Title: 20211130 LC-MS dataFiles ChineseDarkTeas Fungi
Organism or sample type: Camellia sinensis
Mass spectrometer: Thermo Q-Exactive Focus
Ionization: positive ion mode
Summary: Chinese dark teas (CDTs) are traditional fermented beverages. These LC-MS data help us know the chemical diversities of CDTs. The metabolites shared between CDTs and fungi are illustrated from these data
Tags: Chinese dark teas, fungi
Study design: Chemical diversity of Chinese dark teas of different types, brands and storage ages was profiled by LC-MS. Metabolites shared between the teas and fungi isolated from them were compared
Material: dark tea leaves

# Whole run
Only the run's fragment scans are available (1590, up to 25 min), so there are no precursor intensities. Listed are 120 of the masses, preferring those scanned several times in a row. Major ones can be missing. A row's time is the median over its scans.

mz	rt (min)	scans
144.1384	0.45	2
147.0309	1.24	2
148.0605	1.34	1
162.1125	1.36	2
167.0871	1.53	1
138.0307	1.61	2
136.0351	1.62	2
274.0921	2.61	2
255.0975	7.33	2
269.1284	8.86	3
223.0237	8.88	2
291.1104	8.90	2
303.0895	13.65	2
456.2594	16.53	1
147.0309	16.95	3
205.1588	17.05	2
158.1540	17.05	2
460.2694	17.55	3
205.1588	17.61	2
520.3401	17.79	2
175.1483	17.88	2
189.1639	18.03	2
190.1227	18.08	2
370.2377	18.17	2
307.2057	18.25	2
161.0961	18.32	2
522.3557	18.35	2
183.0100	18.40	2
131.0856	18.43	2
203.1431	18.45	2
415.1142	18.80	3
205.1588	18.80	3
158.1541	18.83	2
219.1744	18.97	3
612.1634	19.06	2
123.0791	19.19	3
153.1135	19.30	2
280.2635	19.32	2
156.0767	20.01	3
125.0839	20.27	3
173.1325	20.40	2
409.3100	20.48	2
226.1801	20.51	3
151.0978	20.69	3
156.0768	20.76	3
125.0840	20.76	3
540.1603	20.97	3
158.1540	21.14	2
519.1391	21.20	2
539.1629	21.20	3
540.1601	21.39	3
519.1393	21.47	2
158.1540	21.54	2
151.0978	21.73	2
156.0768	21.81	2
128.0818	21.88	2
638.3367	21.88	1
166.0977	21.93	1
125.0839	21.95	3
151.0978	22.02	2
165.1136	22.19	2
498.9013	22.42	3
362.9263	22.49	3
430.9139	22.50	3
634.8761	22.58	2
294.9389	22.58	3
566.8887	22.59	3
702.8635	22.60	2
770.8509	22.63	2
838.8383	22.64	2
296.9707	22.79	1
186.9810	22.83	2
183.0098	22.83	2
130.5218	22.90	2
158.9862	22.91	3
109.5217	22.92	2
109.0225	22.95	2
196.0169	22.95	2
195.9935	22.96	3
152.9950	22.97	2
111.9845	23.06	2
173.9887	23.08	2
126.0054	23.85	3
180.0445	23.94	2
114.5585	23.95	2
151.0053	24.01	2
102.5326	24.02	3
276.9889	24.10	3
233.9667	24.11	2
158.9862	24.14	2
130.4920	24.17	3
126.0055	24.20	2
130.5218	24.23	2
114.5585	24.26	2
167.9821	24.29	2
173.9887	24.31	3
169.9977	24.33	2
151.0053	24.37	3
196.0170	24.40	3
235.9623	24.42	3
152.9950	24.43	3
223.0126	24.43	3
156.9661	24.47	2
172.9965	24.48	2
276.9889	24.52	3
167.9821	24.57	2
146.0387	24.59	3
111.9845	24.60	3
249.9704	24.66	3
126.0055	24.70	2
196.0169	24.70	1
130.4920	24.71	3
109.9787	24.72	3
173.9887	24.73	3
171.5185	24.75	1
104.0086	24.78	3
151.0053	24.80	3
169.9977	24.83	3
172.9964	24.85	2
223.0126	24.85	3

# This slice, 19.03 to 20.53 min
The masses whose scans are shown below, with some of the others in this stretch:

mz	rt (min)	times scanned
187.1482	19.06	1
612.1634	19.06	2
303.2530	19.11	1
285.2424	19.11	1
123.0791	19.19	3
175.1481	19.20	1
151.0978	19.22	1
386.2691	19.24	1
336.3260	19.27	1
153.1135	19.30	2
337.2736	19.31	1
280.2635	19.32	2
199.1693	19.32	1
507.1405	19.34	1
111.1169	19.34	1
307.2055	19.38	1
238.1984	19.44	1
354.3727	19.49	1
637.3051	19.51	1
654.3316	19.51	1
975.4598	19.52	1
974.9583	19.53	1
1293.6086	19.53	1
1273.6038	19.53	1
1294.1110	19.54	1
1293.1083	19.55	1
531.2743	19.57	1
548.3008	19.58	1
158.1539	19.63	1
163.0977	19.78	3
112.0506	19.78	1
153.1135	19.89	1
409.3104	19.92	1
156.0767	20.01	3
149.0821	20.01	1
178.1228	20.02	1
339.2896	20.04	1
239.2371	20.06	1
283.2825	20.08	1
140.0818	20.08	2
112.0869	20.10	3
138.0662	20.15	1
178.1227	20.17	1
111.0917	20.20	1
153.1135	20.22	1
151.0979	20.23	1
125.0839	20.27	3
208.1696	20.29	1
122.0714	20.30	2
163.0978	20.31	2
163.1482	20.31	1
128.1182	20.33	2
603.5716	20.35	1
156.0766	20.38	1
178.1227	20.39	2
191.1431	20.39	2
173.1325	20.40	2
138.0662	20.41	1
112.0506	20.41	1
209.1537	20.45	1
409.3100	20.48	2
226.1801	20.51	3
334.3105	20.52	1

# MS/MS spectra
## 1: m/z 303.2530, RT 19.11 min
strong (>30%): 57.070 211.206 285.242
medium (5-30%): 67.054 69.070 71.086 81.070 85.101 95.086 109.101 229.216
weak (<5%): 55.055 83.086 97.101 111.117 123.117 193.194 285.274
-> MG 14:0, C17H34O4, [M+H]+ (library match).
Annotated peaks: 55.055 C4H7+; 57.070 C4H9+; 67.054 C5H7+; 69.070 C5H9+; 71.086 C5H11+; 81.070 C6H9+; 83.086 C6H11+; 85.101 C6H13+; 95.086 C7H11+; 97.101 C7H13+; 109.101 C8H13+; 111.117 C8H15+ loss of C9H20O4; 123.117 C9H15+; 211.206 C14H27O+ loss of C3H8O3; 229.216 C14H29O2+ loss of C3H6O2; 285.242 C17H33O3+ loss of H2O

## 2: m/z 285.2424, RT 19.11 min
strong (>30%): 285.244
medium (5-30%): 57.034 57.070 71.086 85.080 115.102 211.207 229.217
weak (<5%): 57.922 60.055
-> Elutes with scan 1, and together they fit one molecule, C17H34O4, as [M+H]+ there and [M+H-H2O]+ here. The ion is then C17H33O3+.
Annotated peaks: 57.034 C3H5O+; 57.070 C4H9+; 71.086 C5H11+; 211.207 C14H27O+ loss of C3H6O2; 229.217 C14H29O2+ loss of C3H4O; 285.244 C17H33O3+ (precursor)

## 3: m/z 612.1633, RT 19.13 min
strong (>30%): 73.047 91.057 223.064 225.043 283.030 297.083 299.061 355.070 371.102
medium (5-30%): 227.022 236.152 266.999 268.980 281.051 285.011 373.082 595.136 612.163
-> Likely siloxane background ion. (p = 0.95)

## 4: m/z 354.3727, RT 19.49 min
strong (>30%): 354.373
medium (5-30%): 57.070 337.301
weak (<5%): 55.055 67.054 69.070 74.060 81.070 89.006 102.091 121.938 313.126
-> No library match. No confident formula. Small ions: 102.091 C5H12NO+, 81.070 C6H9+, 74.060 C3H8NO+, 69.070 C5H9+, 67.054 C5H7+, 57.070 C4H9+, 55.055 C4H7+.

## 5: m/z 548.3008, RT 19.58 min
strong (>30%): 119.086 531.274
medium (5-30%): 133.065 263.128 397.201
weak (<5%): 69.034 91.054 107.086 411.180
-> Best ion formula, uncertain: C33H42NO6+. (p = 0.90).
Annotated peaks: 91.054 C7H7+; 119.086 C9H11+; 133.065 C9H9O+; 263.128 C15H19O4+; 397.201 C24H29O5+ loss of C9H13NO; 531.274 C33H39O6+ loss of NH3

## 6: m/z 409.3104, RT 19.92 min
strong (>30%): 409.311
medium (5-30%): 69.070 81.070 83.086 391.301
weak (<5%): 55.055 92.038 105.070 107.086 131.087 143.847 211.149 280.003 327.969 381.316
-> Ion formula C28H41O2+; adduct and structure open. (p = 0.97).
Annotated peaks: 55.055 C4H7+; 69.070 C5H9+; 81.070 C6H9+; 83.086 C6H11+; 105.070 C8H9+; 107.086 C8H11+; 211.149 C16H19+ loss of C12H22O2; 381.316 C27H41O+ loss of CO; 391.301 C28H39O+ loss of H2O; 409.311 C28H41O2+ (precursor)

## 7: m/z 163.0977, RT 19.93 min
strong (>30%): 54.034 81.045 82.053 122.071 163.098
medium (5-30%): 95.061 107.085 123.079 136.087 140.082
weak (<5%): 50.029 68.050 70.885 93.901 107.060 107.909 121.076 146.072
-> Ion formula C8H11N4+; adduct and structure open. (p = 1.00).
Annotated peaks: 54.034 C3H4N+ loss of C5H7N3; 81.045 C4H5N2+ loss of C4H6N2; 95.061 C5H7N2+ loss of C3H4N2; 122.071 C6H8N3+ loss of C2H3N; 123.079 C6H9N3+•; 136.087 C7H10N3+ loss of HCN; 146.072 C8H8N3+ loss of NH3; 163.098 C8H11N4+ (precursor)

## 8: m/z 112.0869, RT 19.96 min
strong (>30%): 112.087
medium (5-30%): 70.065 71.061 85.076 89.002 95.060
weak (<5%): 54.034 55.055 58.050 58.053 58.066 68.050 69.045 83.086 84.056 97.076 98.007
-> Ion formula C5H10N3+; adduct and structure open. (p = 1.00).
Annotated peaks: 54.034 C3H4N+ loss of C2H6N2; 55.055 C4H7+ loss of CH3N3; 58.066 C3H8N+ loss of C2H2N2; 68.050 C4H6N+ loss of CH4N2; 70.065 C4H8N+ loss of CH2N2; 71.061 C3H7N2+ loss of C2H3N; 84.056 C3H6N3+ loss of C2H4; 85.076 C4H9N2+ loss of HCN; 95.060 C5H7N2+ loss of NH3; 112.087 C5H10N3+ (precursor)

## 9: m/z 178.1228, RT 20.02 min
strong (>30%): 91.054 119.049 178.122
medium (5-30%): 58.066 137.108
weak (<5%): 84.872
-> Likely formula C11H15NO ([M+H]+, ion C11H16NO+). (p = 0.94).
Annotated peaks: 58.066 C3H8N+ loss of C8H8O; 91.054 C7H7+ loss of C4H9NO; 119.049 C8H7O+ loss of C3H9N; 178.122 C11H16NO+ (precursor)

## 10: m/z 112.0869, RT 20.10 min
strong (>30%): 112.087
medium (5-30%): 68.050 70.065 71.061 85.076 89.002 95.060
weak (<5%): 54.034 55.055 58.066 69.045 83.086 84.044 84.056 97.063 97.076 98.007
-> Ion formula C5H10N3+; adduct and structure open. (p = 1.00).
Annotated peaks: 54.034 C3H4N+ loss of C2H6N2; 55.055 C4H7+ loss of CH3N3; 58.066 C3H8N+ loss of C2H2N2; 68.050 C4H6N+ loss of CH4N2; 70.065 C4H8N+ loss of CH2N2; 71.061 C3H7N2+ loss of C2H3N; 84.056 C3H6N3+ loss of C2H4; 85.076 C4H9N2+ loss of HCN; 95.060 C5H7N2+ loss of NH3; 112.087 C5H10N3+ (precursor)

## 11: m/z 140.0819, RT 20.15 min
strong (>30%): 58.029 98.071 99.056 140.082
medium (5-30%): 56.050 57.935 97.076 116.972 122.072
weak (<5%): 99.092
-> Ion formula C6H10N3O+; adduct and structure open. (p = 1.00).
Annotated peaks: 56.050 C3H6N+ loss of C3H4N2O; 58.029 C2H4NO+ loss of C4H6N2; 97.076 C5H9N2+ loss of HNCO; 98.071 C4H8N3+ loss of C2H2O; 99.056 C4H7N2O+ loss of C2H3N; 122.072 C6H8N3+ loss of H2O; 140.082 C6H10N3O+ (precursor)

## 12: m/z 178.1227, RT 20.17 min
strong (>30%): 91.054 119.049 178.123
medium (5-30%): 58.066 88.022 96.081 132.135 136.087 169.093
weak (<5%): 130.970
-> Ion formula C11H16NO+; adduct and structure open. (p = 1.00).
Possible structures for C11H16NO [M]+ (probability): trimethyl(phenacyl)azanium, C[N+](C)(C)CC(=O)c1ccccc1 45%; (4-formylphenyl)methyl-trimethylazanium, C[N+](C)(C)Cc1ccc(C=O)cc1 7%; trimethyl-(2-oxo-1-phenylethyl)azanium, C[N+](C)(C)C(C=O)c1ccccc1 4%; not listed 44%
Annotated peaks: 58.066 C3H8N+ loss of C8H8O; 91.054 C7H7+ loss of C4H9NO; 96.081 C6H10N+ loss of C5H6O; 119.049 C8H7O+ loss of C3H9N; 178.123 C11H16NO+ (precursor)

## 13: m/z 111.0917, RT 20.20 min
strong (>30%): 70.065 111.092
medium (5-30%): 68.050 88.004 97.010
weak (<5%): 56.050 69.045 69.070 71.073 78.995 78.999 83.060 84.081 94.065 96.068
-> Ion formula C6H11N2+; adduct and structure open. (p = 1.00).
Annotated peaks: 56.050 C3H6N+ loss of C3H5N; 68.050 C4H6N+ loss of C2H5N; 70.065 C4H8N+ loss of C2H3N; 94.065 C6H8N+ loss of NH3; 111.092 C6H11N2+ (precursor)

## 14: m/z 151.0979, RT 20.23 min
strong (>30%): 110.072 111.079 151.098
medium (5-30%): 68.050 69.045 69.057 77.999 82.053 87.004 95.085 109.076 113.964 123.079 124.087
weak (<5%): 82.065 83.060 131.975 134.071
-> Ion formula C7H11N4+; adduct and structure open. (p = 0.99).
Annotated peaks: 68.050 C4H6N+ loss of C3H5N3; 69.045 C3H5N2+ loss of C4H6N2; 82.065 C5H8N+ loss of C2H3N3; 83.060 C4H7N2+ loss of C3H4N2; 109.076 C6H9N2+ loss of CH2N2; 110.072 C5H8N3+ loss of C2H3N; 123.079 C6H9N3+•; 124.087 C6H10N3+ loss of HCN; 134.071 C7H8N3+ loss of NH3; 151.098 C7H11N4+ (precursor)

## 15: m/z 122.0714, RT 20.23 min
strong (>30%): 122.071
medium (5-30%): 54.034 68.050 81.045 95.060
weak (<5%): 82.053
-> Ion formula C6H8N3+; adduct and structure open. (p = 1.00).
Annotated peaks: 54.034 C3H4N+ loss of C3H4N2; 68.050 C4H6N+ loss of C2H2N2; 81.045 C4H5N2+ loss of C2H3N; 95.060 C5H7N2+ loss of HCN; 122.071 C6H8N3+ (precursor)

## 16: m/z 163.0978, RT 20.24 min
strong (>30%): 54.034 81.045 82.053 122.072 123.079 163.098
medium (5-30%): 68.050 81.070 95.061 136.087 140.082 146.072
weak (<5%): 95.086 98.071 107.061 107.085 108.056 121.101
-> Ion formula C8H11N4+; adduct and structure open. (p = 1.00).
Annotated peaks: 54.034 C3H4N+ loss of C5H7N3; 68.050 C4H6N+ loss of C4H5N3; 81.045 C4H5N2+ loss of C4H6N2; 81.070 C6H9+ loss of C2H2N4; 95.061 C5H7N2+ loss of C3H4N2; 107.061 C6H7N2+ loss of C2H4N2; 122.072 C6H8N3+ loss of C2H3N; 123.079 C6H9N3+•; 136.087 C7H10N3+ loss of HCN; 146.072 C8H8N3+ loss of NH3; 163.098 C8H11N4+ (precursor)

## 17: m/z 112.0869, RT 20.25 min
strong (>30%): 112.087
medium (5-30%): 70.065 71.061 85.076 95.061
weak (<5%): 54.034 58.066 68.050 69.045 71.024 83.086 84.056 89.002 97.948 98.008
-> Ion formula C5H10N3+; adduct and structure open. (p = 1.00).
Annotated peaks: 54.034 C3H4N+ loss of C2H6N2; 58.066 C3H8N+ loss of C2H2N2; 68.050 C4H6N+ loss of CH4N2; 69.045 C3H5N2+ loss of C2H5N; 70.065 C4H8N+ loss of CH2N2; 71.061 C3H7N2+ loss of C2H3N; 84.056 C3H6N3+ loss of C2H4; 85.076 C4H9N2+ loss of HCN; 95.061 C5H7N2+ loss of NH3; 112.087 C5H10N3+ (precursor)

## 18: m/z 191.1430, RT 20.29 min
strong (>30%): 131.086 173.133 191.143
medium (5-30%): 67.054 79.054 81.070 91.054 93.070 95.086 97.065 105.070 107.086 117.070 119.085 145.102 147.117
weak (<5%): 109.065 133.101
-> Ion formula C13H19O+; adduct and structure open. (p = 1.00).
Annotated peaks: 67.054 C5H7+ loss of C8H12O; 79.054 C6H7+ loss of C7H12O; 81.070 C6H9+ loss of C7H10O; 91.054 C7H7+ loss of C6H12O; 93.070 C7H9+ loss of C6H10O; 95.086 C7H11+ loss of C6H8O; 97.065 C6H9O+ loss of C7H10; 105.070 C8H9+ loss of C5H10O; 107.086 C8H11+ loss of C5H8O; 109.065 C7H9O+ loss of C6H10; 117.070 C9H9+ loss of C4H10O; 119.085 C9H11+ loss of C4H8O; 131.086 C10H11+ loss of C3H8O; 133.101 C10H13+ loss of C3H6O; 145.102 C11H13+ loss of C2H6O; 147.117 C11H15+ loss of C2H4O; 173.133 C13H17+ loss of H2O; 191.143 C13H19O+ (precursor)

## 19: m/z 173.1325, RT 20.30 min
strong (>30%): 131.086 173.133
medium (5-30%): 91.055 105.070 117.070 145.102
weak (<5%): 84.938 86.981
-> Ion formula C13H17+; adduct and structure open. (p = 0.99).
Annotated peaks: 91.055 C7H7+ loss of C6H10; 105.070 C8H9+ loss of C5H8; 117.070 C9H9+ loss of C4H8; 131.086 C10H11+ loss of C3H6; 145.102 C11H13+ loss of C2H4; 173.133 C13H17+ (precursor)

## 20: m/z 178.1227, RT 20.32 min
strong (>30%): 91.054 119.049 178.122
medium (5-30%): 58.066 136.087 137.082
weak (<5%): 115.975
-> Ion formula C11H16NO+; adduct and structure open. (p = 1.00).
Possible structures for C11H16NO [M]+ (probability): trimethyl(phenacyl)azanium, C[N+](C)(C)CC(=O)c1ccccc1 45%; (4-formylphenyl)methyl-trimethylazanium, C[N+](C)(C)Cc1ccc(C=O)cc1 7%; trimethyl-(2-oxo-1-phenylethyl)azanium, C[N+](C)(C)C(C=O)c1ccccc1 4%; not listed 44%
Annotated peaks: 58.066 C3H8N+ loss of C8H8O; 91.054 C7H7+ loss of C4H9NO; 119.049 C8H7O+ loss of C3H9N; 178.122 C11H16NO+ (precursor)

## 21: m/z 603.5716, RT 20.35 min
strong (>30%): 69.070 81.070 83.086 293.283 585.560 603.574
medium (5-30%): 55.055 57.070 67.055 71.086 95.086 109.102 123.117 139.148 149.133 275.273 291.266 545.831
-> Best ion formula, uncertain: C40H75O3+. (p = 0.86).
Annotated peaks: 55.055 C4H7+; 57.070 C4H9+; 67.055 C5H7+; 69.070 C5H9+; 71.086 C5H11+; 81.070 C6H9+; 83.086 C6H11+; 95.086 C7H11+; 109.102 C8H13+; 123.117 C9H15+; 139.148 C10H19+; 149.133 C11H17+; 275.273 C20H35+; 585.560 C40H73O2+ loss of H2O; 603.574 C40H75O3+ (precursor)

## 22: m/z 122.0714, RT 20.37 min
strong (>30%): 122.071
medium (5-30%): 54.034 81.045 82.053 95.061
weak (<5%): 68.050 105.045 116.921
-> Ion formula C6H8N3+; adduct and structure open. (p = 1.00).
Annotated peaks: 54.034 C3H4N+ loss of C3H4N2; 68.050 C4H6N+ loss of C2H2N2; 81.045 C4H5N2+ loss of C2H3N; 95.061 C5H7N2+ loss of HCN; 105.045 C6H5N2+ loss of NH3; 122.071 C6H8N3+ (precursor)

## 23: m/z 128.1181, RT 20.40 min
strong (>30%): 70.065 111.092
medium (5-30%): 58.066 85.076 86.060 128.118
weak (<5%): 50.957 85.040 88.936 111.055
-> Ion formula C6H14N3+; adduct and structure open. (p = 1.00).
Possible structures for C6H13N3 [M+H]+ (probability): 3-(3-aminopropylamino)propanenitrile, N#CCCNCCCN 10%; (2-methyl-1,4,5,6-tetrahydropyrimidin-6-yl)methanamine, CC1=NCCC(CN)N1 6%; not listed 84%
Annotated peaks: 58.066 C3H8N+ loss of C3H6N2; 70.065 C4H8N+ loss of C2H6N2; 85.076 C4H9N2+ loss of C2H5N; 111.092 C6H11N2+ loss of NH3; 128.118 C6H14N3+ (precursor)

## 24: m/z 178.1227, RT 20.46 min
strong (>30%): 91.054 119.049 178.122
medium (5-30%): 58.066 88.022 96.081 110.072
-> Ion formula C11H16NO+; adduct and structure open. (p = 1.00).
Possible structures for C11H16NO [M]+ (probability): trimethyl(phenacyl)azanium, C[N+](C)(C)CC(=O)c1ccccc1 45%; (4-formylphenyl)methyl-trimethylazanium, C[N+](C)(C)Cc1ccc(C=O)cc1 7%; trimethyl-(2-oxo-1-phenylethyl)azanium, C[N+](C)(C)C(C=O)c1ccccc1 4%; not listed 44%
Annotated peaks: 58.066 C3H8N+ loss of C8H8O; 91.054 C7H7+ loss of C4H9NO; 96.081 C6H10N+ loss of C5H6O; 119.049 C8H7O+ loss of C3H9N; 178.122 C11H16NO+ (precursor)

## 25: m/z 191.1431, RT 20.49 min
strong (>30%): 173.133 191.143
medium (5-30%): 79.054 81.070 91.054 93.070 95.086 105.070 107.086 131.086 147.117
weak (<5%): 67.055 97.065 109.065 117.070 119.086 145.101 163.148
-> Ion formula C13H19O+; adduct and structure open. (p = 1.00).
Annotated peaks: 67.055 C5H7+ loss of C8H12O; 79.054 C6H7+ loss of C7H12O; 81.070 C6H9+ loss of C7H10O; 91.054 C7H7+ loss of C6H12O; 93.070 C7H9+ loss of C6H10O; 95.086 C7H11+ loss of C6H8O; 97.065 C6H9O+ loss of C7H10; 105.070 C8H9+ loss of C5H10O; 107.086 C8H11+ loss of C5H8O; 109.065 C7H9O+ loss of C6H10; 119.086 C9H11+ loss of C4H8O; 131.086 C10H11+ loss of C3H8O; 145.101 C11H13+ loss of C2H6O; 147.117 C11H15+ loss of C2H4O; 163.148 C12H19+ loss of CO; 173.133 C13H17+ loss of H2O; 191.143 C13H19O+ (precursor)

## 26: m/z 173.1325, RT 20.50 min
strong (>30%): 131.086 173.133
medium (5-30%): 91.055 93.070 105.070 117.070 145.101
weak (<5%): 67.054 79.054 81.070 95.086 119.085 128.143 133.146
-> Ion formula C13H17+; adduct and structure open. (p = 0.99).
Annotated peaks: 79.054 C6H7+ loss of C7H10; 81.070 C6H9+ loss of C7H8; 91.055 C7H7+ loss of C6H10; 93.070 C7H9+ loss of C6H8; 95.086 C7H11+ loss of C6H6; 105.070 C8H9+ loss of C5H8; 117.070 C9H9+ loss of C4H8; 131.086 C10H11+ loss of C3H6; 145.101 C11H13+ loss of C2H4; 173.133 C13H17+ (precursor)

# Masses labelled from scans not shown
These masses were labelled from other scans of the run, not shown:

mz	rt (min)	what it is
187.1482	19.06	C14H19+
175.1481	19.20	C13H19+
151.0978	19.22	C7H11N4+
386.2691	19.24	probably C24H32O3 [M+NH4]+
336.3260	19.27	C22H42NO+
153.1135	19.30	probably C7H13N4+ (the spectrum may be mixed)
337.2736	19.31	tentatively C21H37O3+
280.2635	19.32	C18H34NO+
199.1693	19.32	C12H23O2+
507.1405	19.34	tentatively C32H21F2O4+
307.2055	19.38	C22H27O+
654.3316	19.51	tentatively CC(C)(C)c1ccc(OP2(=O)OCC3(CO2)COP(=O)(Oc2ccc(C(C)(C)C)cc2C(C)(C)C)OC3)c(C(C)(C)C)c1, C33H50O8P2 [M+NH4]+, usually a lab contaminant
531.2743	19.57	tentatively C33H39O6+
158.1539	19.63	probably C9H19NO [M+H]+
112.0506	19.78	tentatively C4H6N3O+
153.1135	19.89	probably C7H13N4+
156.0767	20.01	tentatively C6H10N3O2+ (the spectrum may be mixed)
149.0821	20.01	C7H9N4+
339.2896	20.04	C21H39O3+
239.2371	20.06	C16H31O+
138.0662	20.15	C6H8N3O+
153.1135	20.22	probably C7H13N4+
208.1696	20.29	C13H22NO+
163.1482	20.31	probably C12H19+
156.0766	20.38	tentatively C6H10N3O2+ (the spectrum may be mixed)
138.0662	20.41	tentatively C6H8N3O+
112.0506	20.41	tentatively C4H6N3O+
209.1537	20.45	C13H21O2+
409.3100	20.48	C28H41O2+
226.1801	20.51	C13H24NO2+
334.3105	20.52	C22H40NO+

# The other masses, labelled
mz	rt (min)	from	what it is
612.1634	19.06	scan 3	probably a siloxane background ion
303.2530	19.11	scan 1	putatively MG 14:0, C17H34O4 [M+H]+
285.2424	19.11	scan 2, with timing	probably [M+H-H2O]+ of the molecule that gives 303.2530 (putatively MG 14:0)
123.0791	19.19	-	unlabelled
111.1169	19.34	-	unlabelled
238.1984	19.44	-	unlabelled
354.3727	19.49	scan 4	unlabelled
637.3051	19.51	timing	probably [M+H]+ of the molecule that gives 654.3316 (C33H50O8P2), usually a lab contaminant
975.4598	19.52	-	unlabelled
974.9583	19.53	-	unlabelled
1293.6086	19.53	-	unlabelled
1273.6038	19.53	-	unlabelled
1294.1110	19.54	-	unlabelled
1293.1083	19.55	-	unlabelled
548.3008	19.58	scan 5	tentatively C33H42NO6+
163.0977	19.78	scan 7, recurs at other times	C8H11N4+ (perhaps background, or a peak's tail)
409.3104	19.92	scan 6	C28H41O2+
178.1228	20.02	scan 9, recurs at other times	probably C11H15NO [M+H]+ (perhaps background, or a peak's tail)
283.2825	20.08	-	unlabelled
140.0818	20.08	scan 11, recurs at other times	C6H10N3O+ (perhaps background, or a peak's tail)
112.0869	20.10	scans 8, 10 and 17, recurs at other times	C5H10N3+ (perhaps background, or a peak's tail)
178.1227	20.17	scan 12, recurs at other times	C11H16NO+ (perhaps background, or a peak's tail)
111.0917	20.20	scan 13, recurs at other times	C6H11N2+ (perhaps background, or a peak's tail)
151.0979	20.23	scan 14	C7H11N4+
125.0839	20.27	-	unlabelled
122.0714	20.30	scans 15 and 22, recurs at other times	C6H8N3+ (perhaps background, or a peak's tail)
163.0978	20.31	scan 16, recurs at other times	C8H11N4+ (perhaps background, or a peak's tail)
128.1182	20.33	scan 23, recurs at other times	C6H14N3+ (perhaps background, or a peak's tail)
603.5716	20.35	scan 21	tentatively C40H75O3+
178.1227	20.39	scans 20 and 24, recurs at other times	C11H16NO+ (perhaps background, or a peak's tail)
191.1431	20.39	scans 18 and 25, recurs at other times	C13H19O+ (perhaps background, or a peak's tail)
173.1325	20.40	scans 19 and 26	C13H17+

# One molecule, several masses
- At 19.11 min, 2 masses probably come from one molecule, putatively MG 14:0 (C17H34O4): 303.2530 [M+H]+ and 285.2424 [M+H-H2O]+.
- At 19.51 min, 2 masses probably come from one molecule, tentatively CC(C)(C)c1ccc(OP2(=O)OCC3(CO2)COP(=O)(Oc2ccc(C(C)(C)C)cc2C(C)(C)C)OC3)c(C(C)(C)C)c1 (C33H50O8P2), usually a lab contaminant: 654.3316 [M+NH4]+ and 637.3051 [M+H]+.